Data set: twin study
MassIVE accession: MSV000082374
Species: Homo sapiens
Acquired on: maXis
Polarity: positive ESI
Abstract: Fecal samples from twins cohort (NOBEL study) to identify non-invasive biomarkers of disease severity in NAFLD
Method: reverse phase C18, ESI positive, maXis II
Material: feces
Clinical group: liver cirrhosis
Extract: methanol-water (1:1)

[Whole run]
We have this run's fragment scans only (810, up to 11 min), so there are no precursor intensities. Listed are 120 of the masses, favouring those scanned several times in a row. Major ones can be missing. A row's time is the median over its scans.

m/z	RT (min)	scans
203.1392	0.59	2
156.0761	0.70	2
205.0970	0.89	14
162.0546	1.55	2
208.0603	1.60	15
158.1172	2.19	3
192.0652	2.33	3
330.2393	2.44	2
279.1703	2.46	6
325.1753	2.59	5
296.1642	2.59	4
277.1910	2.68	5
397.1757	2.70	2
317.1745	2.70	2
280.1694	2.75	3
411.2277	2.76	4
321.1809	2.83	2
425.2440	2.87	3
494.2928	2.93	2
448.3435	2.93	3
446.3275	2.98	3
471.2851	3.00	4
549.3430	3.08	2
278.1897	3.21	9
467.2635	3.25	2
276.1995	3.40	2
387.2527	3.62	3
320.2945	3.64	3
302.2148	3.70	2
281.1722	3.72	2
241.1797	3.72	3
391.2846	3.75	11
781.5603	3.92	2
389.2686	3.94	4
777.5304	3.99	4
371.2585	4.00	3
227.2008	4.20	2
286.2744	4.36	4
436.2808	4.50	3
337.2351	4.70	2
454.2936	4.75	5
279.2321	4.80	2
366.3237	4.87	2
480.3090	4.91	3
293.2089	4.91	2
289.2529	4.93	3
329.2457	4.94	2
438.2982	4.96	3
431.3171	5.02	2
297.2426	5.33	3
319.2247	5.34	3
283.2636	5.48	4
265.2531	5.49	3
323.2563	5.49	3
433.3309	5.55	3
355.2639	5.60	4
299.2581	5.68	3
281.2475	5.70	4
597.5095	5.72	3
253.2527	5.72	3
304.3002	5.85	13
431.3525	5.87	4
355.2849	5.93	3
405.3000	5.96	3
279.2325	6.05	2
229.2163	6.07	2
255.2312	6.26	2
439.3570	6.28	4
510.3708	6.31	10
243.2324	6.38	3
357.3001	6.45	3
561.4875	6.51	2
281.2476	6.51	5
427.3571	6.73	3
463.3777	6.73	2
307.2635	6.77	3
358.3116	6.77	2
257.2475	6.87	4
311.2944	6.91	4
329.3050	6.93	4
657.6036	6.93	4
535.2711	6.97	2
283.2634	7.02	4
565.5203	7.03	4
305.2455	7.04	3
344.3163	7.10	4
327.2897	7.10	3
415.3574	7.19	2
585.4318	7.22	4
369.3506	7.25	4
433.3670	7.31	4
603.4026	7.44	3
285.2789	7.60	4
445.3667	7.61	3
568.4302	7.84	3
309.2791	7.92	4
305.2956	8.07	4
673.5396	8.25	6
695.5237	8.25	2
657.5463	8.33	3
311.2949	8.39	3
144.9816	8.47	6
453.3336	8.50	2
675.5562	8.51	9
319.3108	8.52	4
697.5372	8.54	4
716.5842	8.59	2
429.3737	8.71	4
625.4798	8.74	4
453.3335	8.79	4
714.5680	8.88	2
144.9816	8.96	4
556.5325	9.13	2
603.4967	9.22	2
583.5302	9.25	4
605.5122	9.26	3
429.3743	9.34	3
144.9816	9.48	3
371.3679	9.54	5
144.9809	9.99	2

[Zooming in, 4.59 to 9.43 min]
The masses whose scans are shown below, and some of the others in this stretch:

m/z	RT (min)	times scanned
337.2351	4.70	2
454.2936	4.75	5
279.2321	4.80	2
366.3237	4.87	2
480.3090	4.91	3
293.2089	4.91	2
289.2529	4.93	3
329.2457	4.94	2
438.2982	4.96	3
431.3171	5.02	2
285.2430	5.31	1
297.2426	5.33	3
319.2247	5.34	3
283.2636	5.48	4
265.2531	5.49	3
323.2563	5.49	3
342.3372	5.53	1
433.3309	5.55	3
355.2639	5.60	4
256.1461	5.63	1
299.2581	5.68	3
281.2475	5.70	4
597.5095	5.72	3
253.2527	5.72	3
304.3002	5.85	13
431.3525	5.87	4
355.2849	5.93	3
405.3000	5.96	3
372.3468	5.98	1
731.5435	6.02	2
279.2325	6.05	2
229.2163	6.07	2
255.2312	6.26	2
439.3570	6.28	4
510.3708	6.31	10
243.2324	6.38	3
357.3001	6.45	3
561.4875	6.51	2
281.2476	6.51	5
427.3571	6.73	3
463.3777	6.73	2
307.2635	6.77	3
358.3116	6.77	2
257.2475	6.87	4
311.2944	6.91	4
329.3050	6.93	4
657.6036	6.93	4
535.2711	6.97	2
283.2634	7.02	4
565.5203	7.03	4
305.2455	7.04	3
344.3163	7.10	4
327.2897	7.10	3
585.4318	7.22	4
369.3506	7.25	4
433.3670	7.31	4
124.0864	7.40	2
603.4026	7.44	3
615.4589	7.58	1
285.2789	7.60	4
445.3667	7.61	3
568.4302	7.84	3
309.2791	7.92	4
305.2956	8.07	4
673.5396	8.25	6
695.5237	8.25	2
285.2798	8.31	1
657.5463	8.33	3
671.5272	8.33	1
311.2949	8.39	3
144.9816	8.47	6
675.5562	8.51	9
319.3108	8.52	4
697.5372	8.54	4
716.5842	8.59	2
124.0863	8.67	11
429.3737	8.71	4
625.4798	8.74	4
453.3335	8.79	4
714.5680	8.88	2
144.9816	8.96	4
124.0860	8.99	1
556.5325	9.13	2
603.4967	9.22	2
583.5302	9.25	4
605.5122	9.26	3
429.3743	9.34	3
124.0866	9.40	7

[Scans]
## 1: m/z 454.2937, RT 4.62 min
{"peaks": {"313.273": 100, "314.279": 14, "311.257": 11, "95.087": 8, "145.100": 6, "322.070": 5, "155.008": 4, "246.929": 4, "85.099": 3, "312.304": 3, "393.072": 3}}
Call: Fragments: 313.273 C19H37O3+, 311.257 C19H35O3+, 145.100 C11H13+. LPE 16:0, C21H44NO7P, [M+H]+; lysophosphatidylethanolamine by its class-specific fragments.

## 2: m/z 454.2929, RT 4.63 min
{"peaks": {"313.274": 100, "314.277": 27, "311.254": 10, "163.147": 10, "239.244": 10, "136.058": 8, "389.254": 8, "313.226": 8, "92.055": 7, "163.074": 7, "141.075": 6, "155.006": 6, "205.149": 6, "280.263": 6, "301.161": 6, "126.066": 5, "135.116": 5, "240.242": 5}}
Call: Fragments are those of a lysophosphatidylethanolamine. Mass fits LPE 16:0, C21H44NO7P, as [M+H]+.

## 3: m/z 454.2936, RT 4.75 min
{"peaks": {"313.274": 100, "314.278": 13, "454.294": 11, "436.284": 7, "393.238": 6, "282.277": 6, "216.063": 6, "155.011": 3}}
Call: Level 3: LPE 16:0 | C21H44NO7P | [M+H]+. Branching and the place of the chain on the backbone are not determined.

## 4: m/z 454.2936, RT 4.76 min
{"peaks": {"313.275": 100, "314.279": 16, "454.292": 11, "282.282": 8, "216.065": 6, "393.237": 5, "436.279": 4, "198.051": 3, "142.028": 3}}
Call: [M+H]+ of LPE 16:0, C21H44NO7P (rule-based lipid annotation). Branching and the place of the chain on the backbone are not determined.

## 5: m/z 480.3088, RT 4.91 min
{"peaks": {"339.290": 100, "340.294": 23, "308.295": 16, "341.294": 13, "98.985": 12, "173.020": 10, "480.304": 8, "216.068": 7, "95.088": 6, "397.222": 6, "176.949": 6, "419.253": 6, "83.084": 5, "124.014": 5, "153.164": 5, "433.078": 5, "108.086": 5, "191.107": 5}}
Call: Peaks explained: 339.290 C21H39O3+, 308.295 C20H38NO+. LPE 18:1, C23H46NO7P, [M+H]+; lysophosphatidylethanolamine by its class-specific fragments.

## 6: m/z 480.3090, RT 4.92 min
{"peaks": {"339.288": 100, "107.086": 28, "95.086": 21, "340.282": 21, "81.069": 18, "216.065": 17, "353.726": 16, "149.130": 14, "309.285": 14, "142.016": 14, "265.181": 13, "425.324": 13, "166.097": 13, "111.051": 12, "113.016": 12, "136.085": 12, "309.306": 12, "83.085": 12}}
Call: Level 3: LPE 18:1 | C23H46NO7P | [M+H]+. The chain is known only by its carbons and double bonds.

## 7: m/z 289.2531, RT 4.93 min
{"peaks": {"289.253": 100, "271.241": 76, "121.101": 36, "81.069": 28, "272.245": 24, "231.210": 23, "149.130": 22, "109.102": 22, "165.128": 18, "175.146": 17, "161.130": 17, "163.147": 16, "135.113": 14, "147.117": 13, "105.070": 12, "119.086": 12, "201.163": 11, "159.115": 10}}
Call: Fragments: 271.241 C20H31+, 121.101 C9H13+. Composition C20H33O+; not identified further. Confidence 1.00.

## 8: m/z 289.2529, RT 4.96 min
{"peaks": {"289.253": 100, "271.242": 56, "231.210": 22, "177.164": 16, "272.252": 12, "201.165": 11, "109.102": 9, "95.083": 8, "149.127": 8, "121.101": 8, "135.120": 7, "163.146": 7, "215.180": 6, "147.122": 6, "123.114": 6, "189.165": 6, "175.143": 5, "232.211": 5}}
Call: Composition C20H33O+; not identified further. Confidence 1.00.
Candidates for C20H32O [M+H]+, with the chance of each: C=C1CCC2C3CCC4CC(O)CCC4(C)C3CCC12C: 14%; C=C1CCC2CC3C(CCC4CC(O)CCC43C)CC12C: 3%; other: 83%

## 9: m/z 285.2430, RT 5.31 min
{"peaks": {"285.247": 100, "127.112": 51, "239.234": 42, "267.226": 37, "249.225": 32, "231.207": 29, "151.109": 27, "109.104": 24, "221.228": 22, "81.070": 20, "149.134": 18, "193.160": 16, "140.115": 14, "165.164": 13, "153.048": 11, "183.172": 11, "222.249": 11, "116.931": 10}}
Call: Neutral losses: CH2O2 + H2O to 221.228. Low-mass fragments fit 165.164 C12H21+, 81.070 C6H9+.

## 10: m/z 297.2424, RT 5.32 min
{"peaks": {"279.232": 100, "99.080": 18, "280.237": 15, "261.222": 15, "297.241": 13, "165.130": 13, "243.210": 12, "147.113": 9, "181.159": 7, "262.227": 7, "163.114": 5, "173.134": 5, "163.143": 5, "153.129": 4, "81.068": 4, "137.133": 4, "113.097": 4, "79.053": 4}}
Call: Likely formula C18H32O3 ([M+H]+, ion C18H33O3+). Confidence 0.93.

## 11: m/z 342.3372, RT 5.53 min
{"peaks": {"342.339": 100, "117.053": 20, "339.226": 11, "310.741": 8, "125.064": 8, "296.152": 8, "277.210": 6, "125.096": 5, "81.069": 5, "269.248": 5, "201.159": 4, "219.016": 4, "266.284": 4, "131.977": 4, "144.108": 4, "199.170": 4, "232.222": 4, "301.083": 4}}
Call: Low-mass fragments fit 117.053 C5H9O3+, 81.069 C6H9+.

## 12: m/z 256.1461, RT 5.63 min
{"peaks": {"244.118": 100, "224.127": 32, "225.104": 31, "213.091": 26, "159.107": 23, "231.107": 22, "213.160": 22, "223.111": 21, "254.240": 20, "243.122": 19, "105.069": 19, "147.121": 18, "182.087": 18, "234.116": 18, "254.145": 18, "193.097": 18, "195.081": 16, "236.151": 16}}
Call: Neutral losses: CH5N to 225.104. Low-mass fragments fit 105.069 C8H9+.

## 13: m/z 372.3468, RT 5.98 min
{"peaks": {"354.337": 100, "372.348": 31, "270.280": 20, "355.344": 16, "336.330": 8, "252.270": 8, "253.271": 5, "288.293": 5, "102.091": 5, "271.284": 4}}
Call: Neutral losses: H2O to 354.337. A weak lead: Cer 22:0;O2, C22H45NO3, [M+H]+. Confidence 0.57.

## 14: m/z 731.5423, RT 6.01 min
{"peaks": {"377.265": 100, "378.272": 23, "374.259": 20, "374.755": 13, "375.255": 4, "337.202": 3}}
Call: Composition C42H76NaO8+; not identified further. Confidence 0.99.

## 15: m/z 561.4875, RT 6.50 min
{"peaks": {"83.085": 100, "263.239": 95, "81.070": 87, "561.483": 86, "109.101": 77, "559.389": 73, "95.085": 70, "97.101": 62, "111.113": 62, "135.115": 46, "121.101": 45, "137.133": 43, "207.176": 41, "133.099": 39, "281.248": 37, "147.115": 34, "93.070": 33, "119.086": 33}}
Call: Composition C36H65O4+; not identified further. Confidence 1.00. Class: Fatty Acyls.

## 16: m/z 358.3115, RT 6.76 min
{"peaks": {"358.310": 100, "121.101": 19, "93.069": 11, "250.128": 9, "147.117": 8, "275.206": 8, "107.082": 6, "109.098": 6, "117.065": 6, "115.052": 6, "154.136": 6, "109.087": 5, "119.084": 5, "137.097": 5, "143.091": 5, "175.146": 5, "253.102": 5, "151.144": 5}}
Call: Low-mass fragments fit 147.117 C11H15+, 143.091 C5H11N4O+, 121.101 C9H13+, 117.065 C4H9N2O2+, 93.069 C7H9+.

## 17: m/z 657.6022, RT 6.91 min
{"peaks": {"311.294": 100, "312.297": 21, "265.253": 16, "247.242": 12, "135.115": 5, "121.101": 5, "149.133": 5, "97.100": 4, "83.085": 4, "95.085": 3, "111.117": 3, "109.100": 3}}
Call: Composition C40H81O6+; not identified further. Confidence 0.99.

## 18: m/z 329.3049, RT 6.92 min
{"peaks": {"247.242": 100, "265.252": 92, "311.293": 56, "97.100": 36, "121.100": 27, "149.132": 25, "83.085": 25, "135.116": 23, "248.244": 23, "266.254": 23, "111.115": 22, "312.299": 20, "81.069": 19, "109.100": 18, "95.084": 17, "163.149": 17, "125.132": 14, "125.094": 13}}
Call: Fragments: 311.293 C20H39O2+, 265.252 C18H33O+, 247.242 C18H31+. Likely formula C20H40O3 ([M+H]+, ion C20H41O3+). Confidence 0.98.
Candidates for C20H40O3 [M+H]+, with the chance of each: ethyl 12-hydroxyoctadecanoate, CCCCCCC(O)CCCCCCCCCCC(=O)OCC: 9%; ethyl 10-hydroxyoctadecanoate, CCCCCCCCC(O)CCCCCCCCC(=O)OCC: 7%; ethyl 9-hydroxyoctadecanoate, CCCCCCCCCC(O)CCCCCCCC(=O)OCC: 6%; other: 78%

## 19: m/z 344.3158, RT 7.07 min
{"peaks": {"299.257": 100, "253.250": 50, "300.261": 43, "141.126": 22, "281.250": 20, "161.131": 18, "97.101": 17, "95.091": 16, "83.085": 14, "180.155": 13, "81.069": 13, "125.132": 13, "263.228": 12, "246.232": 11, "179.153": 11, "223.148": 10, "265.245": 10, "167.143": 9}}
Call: Composition C20H42NO3+; not identified further. Confidence 0.97.

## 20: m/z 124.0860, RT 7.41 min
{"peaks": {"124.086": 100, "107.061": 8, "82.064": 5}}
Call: Tentatively 2-amino-4,6-dimethylpyrimidine, Cc1cc(C)nc(N)n1 (C6H9N3, [M+H]+). This scan alone may not settle the call. Confidence 0.56.
Candidates for C6H9N3 [M+H]+, with the chance of each: 2-amino-4,6-dimethylpyrimidine, Cc1cc(C)nc(N)n1: 56%; other: 44%

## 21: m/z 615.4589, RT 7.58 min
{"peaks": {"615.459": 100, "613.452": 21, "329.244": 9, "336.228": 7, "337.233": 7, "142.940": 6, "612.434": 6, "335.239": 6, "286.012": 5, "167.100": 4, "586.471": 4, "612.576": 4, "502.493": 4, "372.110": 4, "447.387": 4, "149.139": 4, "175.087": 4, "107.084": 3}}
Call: Ion formula probably C38H63O6+. This scan alone may not settle the call.

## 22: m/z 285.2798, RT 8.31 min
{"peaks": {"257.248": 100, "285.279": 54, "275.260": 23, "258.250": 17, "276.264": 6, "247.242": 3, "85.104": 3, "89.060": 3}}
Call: Neutral losses: C2H4 to 257.248. [M+H]+ of C18H36O2; probably ethyl hexadecanoate, CCCCCCCCCCCCCCCC(=O)OCC or a near isomer. Confidence 0.71. Class: Fatty Acyls.

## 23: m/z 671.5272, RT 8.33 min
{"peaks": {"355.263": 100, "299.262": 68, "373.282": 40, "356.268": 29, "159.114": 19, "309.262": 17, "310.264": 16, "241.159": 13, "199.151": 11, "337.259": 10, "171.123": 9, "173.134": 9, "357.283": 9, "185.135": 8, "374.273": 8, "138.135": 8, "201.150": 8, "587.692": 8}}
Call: Composition C42H71O6+; not identified further. This scan alone may not settle the call.

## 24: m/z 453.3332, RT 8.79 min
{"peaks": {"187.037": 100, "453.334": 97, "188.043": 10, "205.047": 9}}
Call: Ion formula probably C28H46NaO3+. Confidence 0.58.
Candidates for C28H46O3 [M+Na]+, with the chance of each: Cc1c(O)cc2c(c1C=O)OC(C)(CCCC(C)CCCC(C)CCCC(C)C)CC2: 11%; Cc1cc(O)c(C=O)c2c1OC(C)(CCCC(C)CCCC(C)CCCC(C)C)CC2: 10%; CC(=O)c1c(O)ccc2c1OC(C)(CCCC(C)CCCC(C)CCCC(C)C)CC2: 6%; CC(=O)c1cc2c(cc1O)OC(C)(CCCC(C)CCCC(C)CCCC(C)C)CC2: 4%; other: 69%

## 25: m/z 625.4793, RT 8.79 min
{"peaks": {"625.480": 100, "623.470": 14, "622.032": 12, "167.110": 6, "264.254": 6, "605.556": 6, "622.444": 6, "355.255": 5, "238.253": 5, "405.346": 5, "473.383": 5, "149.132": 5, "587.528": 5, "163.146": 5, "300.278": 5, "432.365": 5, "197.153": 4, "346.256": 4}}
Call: Ion formula probably C38H66NaO5+. This ion alone may not settle the call.

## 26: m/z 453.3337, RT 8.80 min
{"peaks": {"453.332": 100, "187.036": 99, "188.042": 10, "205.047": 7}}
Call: Ion formula probably C28H46NaO3+. Confidence 0.58.
Candidates for C28H46O3 [M+Na]+, with the chance of each: Cc1c(O)cc2c(c1C=O)OC(C)(CCCC(C)CCCC(C)CCCC(C)C)CC2: 11%; Cc1cc(O)c(C=O)c2c1OC(C)(CCCC(C)CCCC(C)CCCC(C)C)CC2: 10%; CC(=O)c1c(O)ccc2c1OC(C)(CCCC(C)CCCC(C)CCCC(C)C)CC2: 6%; CC(=O)c1cc2c(cc1O)OC(C)(CCCC(C)CCCC(C)CCCC(C)C)CC2: 4%; other: 69%

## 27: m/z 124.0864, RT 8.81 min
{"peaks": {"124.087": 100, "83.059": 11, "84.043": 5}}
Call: Composition C6H10N3+; not identified further. Confidence 0.98. Class: Diazines. This scan alone may not settle the call.

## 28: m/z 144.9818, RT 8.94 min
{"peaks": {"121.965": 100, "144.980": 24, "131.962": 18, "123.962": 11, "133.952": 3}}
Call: Reads as inorganic or metal-containing ion. Confidence 0.80.

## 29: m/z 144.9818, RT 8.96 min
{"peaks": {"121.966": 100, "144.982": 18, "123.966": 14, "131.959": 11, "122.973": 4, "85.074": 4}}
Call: Reads as inorganic or metal-containing ion. Confidence 0.80.

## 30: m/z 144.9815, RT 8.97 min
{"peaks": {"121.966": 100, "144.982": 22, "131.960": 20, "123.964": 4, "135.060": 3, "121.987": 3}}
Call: Reads as inorganic or metal-containing ion. Confidence 0.80.

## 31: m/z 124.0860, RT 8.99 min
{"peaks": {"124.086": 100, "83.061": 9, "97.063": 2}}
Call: Composition C6H10N3+; not identified further. This scan alone may not settle the call. Confidence 0.98.

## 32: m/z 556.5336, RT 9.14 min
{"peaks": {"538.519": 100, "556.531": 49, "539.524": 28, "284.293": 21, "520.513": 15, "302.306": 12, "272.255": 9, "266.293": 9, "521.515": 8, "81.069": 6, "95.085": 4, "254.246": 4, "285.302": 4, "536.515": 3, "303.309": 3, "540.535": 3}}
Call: Neutral losses: H2O to 538.519. Low-mass fragments fit 81.069 C6H9+.

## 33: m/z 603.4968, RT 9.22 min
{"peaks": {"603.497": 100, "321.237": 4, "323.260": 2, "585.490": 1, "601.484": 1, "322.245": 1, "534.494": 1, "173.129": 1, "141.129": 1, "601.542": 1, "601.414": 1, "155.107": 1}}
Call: Ion formula probably C36H68NaO5+.

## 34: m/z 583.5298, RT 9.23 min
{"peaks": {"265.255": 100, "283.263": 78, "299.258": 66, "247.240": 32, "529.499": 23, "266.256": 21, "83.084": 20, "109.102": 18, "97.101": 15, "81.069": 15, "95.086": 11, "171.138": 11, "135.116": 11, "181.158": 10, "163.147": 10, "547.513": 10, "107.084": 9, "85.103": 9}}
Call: Neutral losses: 3 H2O to 529.499. Likely formula C36H70O5 ([M+H]+, ion C36H71O5+). Confidence 0.93.
Candidates for C36H70O5 [M+H]+, with the chance of each: 12-(12-hydroxyoctadecanoyloxy)octadecanoic acid, CCCCCCC(O)CCCCCCCCCCC(=O)OC(CCCCCC)CCCCCCCCCCC(=O)O: 13%; 12-(7-hydroxyoctadecanoyloxy)octadecanoic acid, CCCCCCCCCCCC(O)CCCCCC(=O)OC(CCCCCC)CCCCCCCCCCC(=O)O: 6%; other: 81%

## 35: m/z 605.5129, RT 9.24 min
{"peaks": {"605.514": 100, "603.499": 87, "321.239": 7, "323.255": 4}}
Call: Elutes with scan 34, and together they fit one molecule, C36H70O5, as [M+H]+ there and [M+Na]+ here. Without that clue: Ion formula probably C37H70N2O2P+. This scan alone may not settle the call.

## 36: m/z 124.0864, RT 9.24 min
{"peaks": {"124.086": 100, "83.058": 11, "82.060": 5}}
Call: Composition C6H10N3+; not identified further. This scan alone may not settle the call.

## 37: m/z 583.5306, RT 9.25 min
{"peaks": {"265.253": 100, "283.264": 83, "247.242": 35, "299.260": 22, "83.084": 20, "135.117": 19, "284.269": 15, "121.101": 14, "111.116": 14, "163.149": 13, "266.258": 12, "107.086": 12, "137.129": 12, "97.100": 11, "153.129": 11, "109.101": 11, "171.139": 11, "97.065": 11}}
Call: Assigned ions: 265.253 C18H33O+, 247.242 C18H31+, 83.084 C6H11+. Likely formula C36H70O5 ([M+H]+, ion C36H71O5+). Confidence 0.88.
Candidates for C36H70O5 [M+H]+, with the chance of each: 12-(12-hydroxyoctadecanoyloxy)octadecanoic acid, CCCCCCC(O)CCCCCCCCCCC(=O)OC(CCCCCC)CCCCCCCCCCC(=O)O: 16%; 12-(7-hydroxyoctadecanoyloxy)octadecanoic acid, CCCCCCCCCCCC(O)CCCCCC(=O)OC(CCCCCC)CCCCCCCCCCC(=O)O: 5%; 8-hydroxyoctadecanoyl 8-hydroxyoctadecanoate, CCCCCCCCCCC(O)CCCCCCC(=O)OC(=O)CCCCCCC(O)CCCCCCCCCC: 3%; other: 76%

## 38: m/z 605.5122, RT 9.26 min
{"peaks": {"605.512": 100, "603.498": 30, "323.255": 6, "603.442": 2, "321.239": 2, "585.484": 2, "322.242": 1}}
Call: Elutes with scan 34, and together they fit one molecule, C36H70O5, as [M+H]+ there and [M+Na]+ here. Without that clue: Ion formula probably C37H70N2O2P+. This scan alone may not settle the call.

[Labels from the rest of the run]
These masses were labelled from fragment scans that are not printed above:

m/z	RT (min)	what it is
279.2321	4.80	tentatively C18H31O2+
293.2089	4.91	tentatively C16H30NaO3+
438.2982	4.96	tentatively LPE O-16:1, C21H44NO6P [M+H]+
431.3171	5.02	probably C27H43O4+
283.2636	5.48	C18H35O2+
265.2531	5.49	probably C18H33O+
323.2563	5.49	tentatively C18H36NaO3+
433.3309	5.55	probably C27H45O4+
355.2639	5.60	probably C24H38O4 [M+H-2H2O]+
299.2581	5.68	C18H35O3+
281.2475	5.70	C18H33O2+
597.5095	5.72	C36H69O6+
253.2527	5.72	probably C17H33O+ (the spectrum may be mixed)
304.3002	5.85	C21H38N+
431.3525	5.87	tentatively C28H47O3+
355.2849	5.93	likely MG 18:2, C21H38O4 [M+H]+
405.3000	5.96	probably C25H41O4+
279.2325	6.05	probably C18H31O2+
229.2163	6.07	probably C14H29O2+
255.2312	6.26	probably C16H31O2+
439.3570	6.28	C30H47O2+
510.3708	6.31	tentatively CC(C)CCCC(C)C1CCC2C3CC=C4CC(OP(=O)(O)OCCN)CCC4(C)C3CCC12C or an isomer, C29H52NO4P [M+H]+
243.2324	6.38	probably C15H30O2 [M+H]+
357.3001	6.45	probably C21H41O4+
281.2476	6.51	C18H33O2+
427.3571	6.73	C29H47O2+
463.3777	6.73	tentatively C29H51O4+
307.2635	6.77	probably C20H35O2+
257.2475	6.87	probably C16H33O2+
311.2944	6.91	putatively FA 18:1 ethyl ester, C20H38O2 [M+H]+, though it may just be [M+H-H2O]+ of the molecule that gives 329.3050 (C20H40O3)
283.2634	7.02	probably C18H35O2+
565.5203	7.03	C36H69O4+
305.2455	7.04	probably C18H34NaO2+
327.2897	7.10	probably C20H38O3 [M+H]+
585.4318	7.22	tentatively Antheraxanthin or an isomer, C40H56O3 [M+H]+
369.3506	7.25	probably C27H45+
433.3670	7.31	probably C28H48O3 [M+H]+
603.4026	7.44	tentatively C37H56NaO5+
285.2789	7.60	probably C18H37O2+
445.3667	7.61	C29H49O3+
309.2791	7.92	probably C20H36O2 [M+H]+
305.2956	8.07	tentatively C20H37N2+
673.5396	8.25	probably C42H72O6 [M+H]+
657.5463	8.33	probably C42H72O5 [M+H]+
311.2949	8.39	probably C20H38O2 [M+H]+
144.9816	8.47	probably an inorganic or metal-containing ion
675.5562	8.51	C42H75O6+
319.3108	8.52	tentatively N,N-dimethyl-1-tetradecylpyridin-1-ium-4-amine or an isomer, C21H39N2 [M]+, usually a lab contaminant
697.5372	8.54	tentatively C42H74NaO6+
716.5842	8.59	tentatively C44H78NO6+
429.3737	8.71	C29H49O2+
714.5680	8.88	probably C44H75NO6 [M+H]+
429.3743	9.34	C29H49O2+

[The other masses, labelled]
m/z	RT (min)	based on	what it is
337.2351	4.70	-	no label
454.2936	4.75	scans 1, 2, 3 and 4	LPE 16:0, C21H44NO7P [M+H]+
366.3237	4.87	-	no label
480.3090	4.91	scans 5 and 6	LPE 18:1, C23H46NO7P [M+H]+
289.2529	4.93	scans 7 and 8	C20H33O+
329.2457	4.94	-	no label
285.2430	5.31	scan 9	no label
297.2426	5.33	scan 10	probably C18H32O3 [M+H]+
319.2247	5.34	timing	probably [M+Na]+ of the molecule that gives 297.2426 (C18H32O3)
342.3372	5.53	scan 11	no label
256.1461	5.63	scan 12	no label
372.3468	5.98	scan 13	tentatively Cer 22:0;O2, C22H45NO3 [M+H]+
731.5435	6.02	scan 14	C42H76NaO8+
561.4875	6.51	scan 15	C36H65O4+
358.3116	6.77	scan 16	no label
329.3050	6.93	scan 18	probably C20H40O3 [M+H]+
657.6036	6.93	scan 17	C40H81O6+
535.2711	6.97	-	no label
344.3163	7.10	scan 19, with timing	probably [M+NH4]+ of the molecule that gives 327.2897 (C20H38O3)
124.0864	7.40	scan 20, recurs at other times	tentatively 2-amino-4,6-dimethylpyrimidine, C6H9N3 [M+H]+ (perhaps background, or a peak's tail)
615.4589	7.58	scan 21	tentatively C38H63O6+
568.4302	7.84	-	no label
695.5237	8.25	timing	probably [M+Na]+ of the molecule that gives 673.5396 (C42H72O6)
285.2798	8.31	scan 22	likely ethyl hexadecanoate or an isomer, C18H36O2 [M+H]+
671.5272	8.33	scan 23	probably C42H71O6+
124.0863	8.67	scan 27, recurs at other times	probably C6H10N3+ (perhaps background, or a peak's tail)
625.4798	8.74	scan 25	tentatively C38H66NaO5+
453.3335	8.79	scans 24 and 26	tentatively C28H46NaO3+
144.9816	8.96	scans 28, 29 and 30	probably an inorganic or metal-containing ion
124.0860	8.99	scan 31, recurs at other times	probably C6H10N3+ (perhaps background, or a peak's tail)
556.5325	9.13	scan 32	no label
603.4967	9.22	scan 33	tentatively C36H68NaO5+
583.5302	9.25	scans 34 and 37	probably C36H70O5 [M+H]+
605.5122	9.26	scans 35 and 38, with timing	tentatively C37H70N2O2P+, though it may just be [M+Na]+ of the molecule that gives 583.5302 (C36H70O5)
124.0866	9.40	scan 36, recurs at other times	probably C6H10N3+ (perhaps background, or a peak's tail)

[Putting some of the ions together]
- At 5.33 min, 2 masses probably come from one molecule, C18H32O3: 297.2426 [M+H]+ and 319.2247 [M+Na]+.
- At 7.10 min, 2 masses probably come from one molecule, C20H38O3: 327.2897 [M+H]+ and 344.3163 [M+NH4]+.
- At 8.25 min, 2 masses probably come from one molecule, C42H72O6: 673.5396 [M+H]+ and 695.5237 [M+Na]+.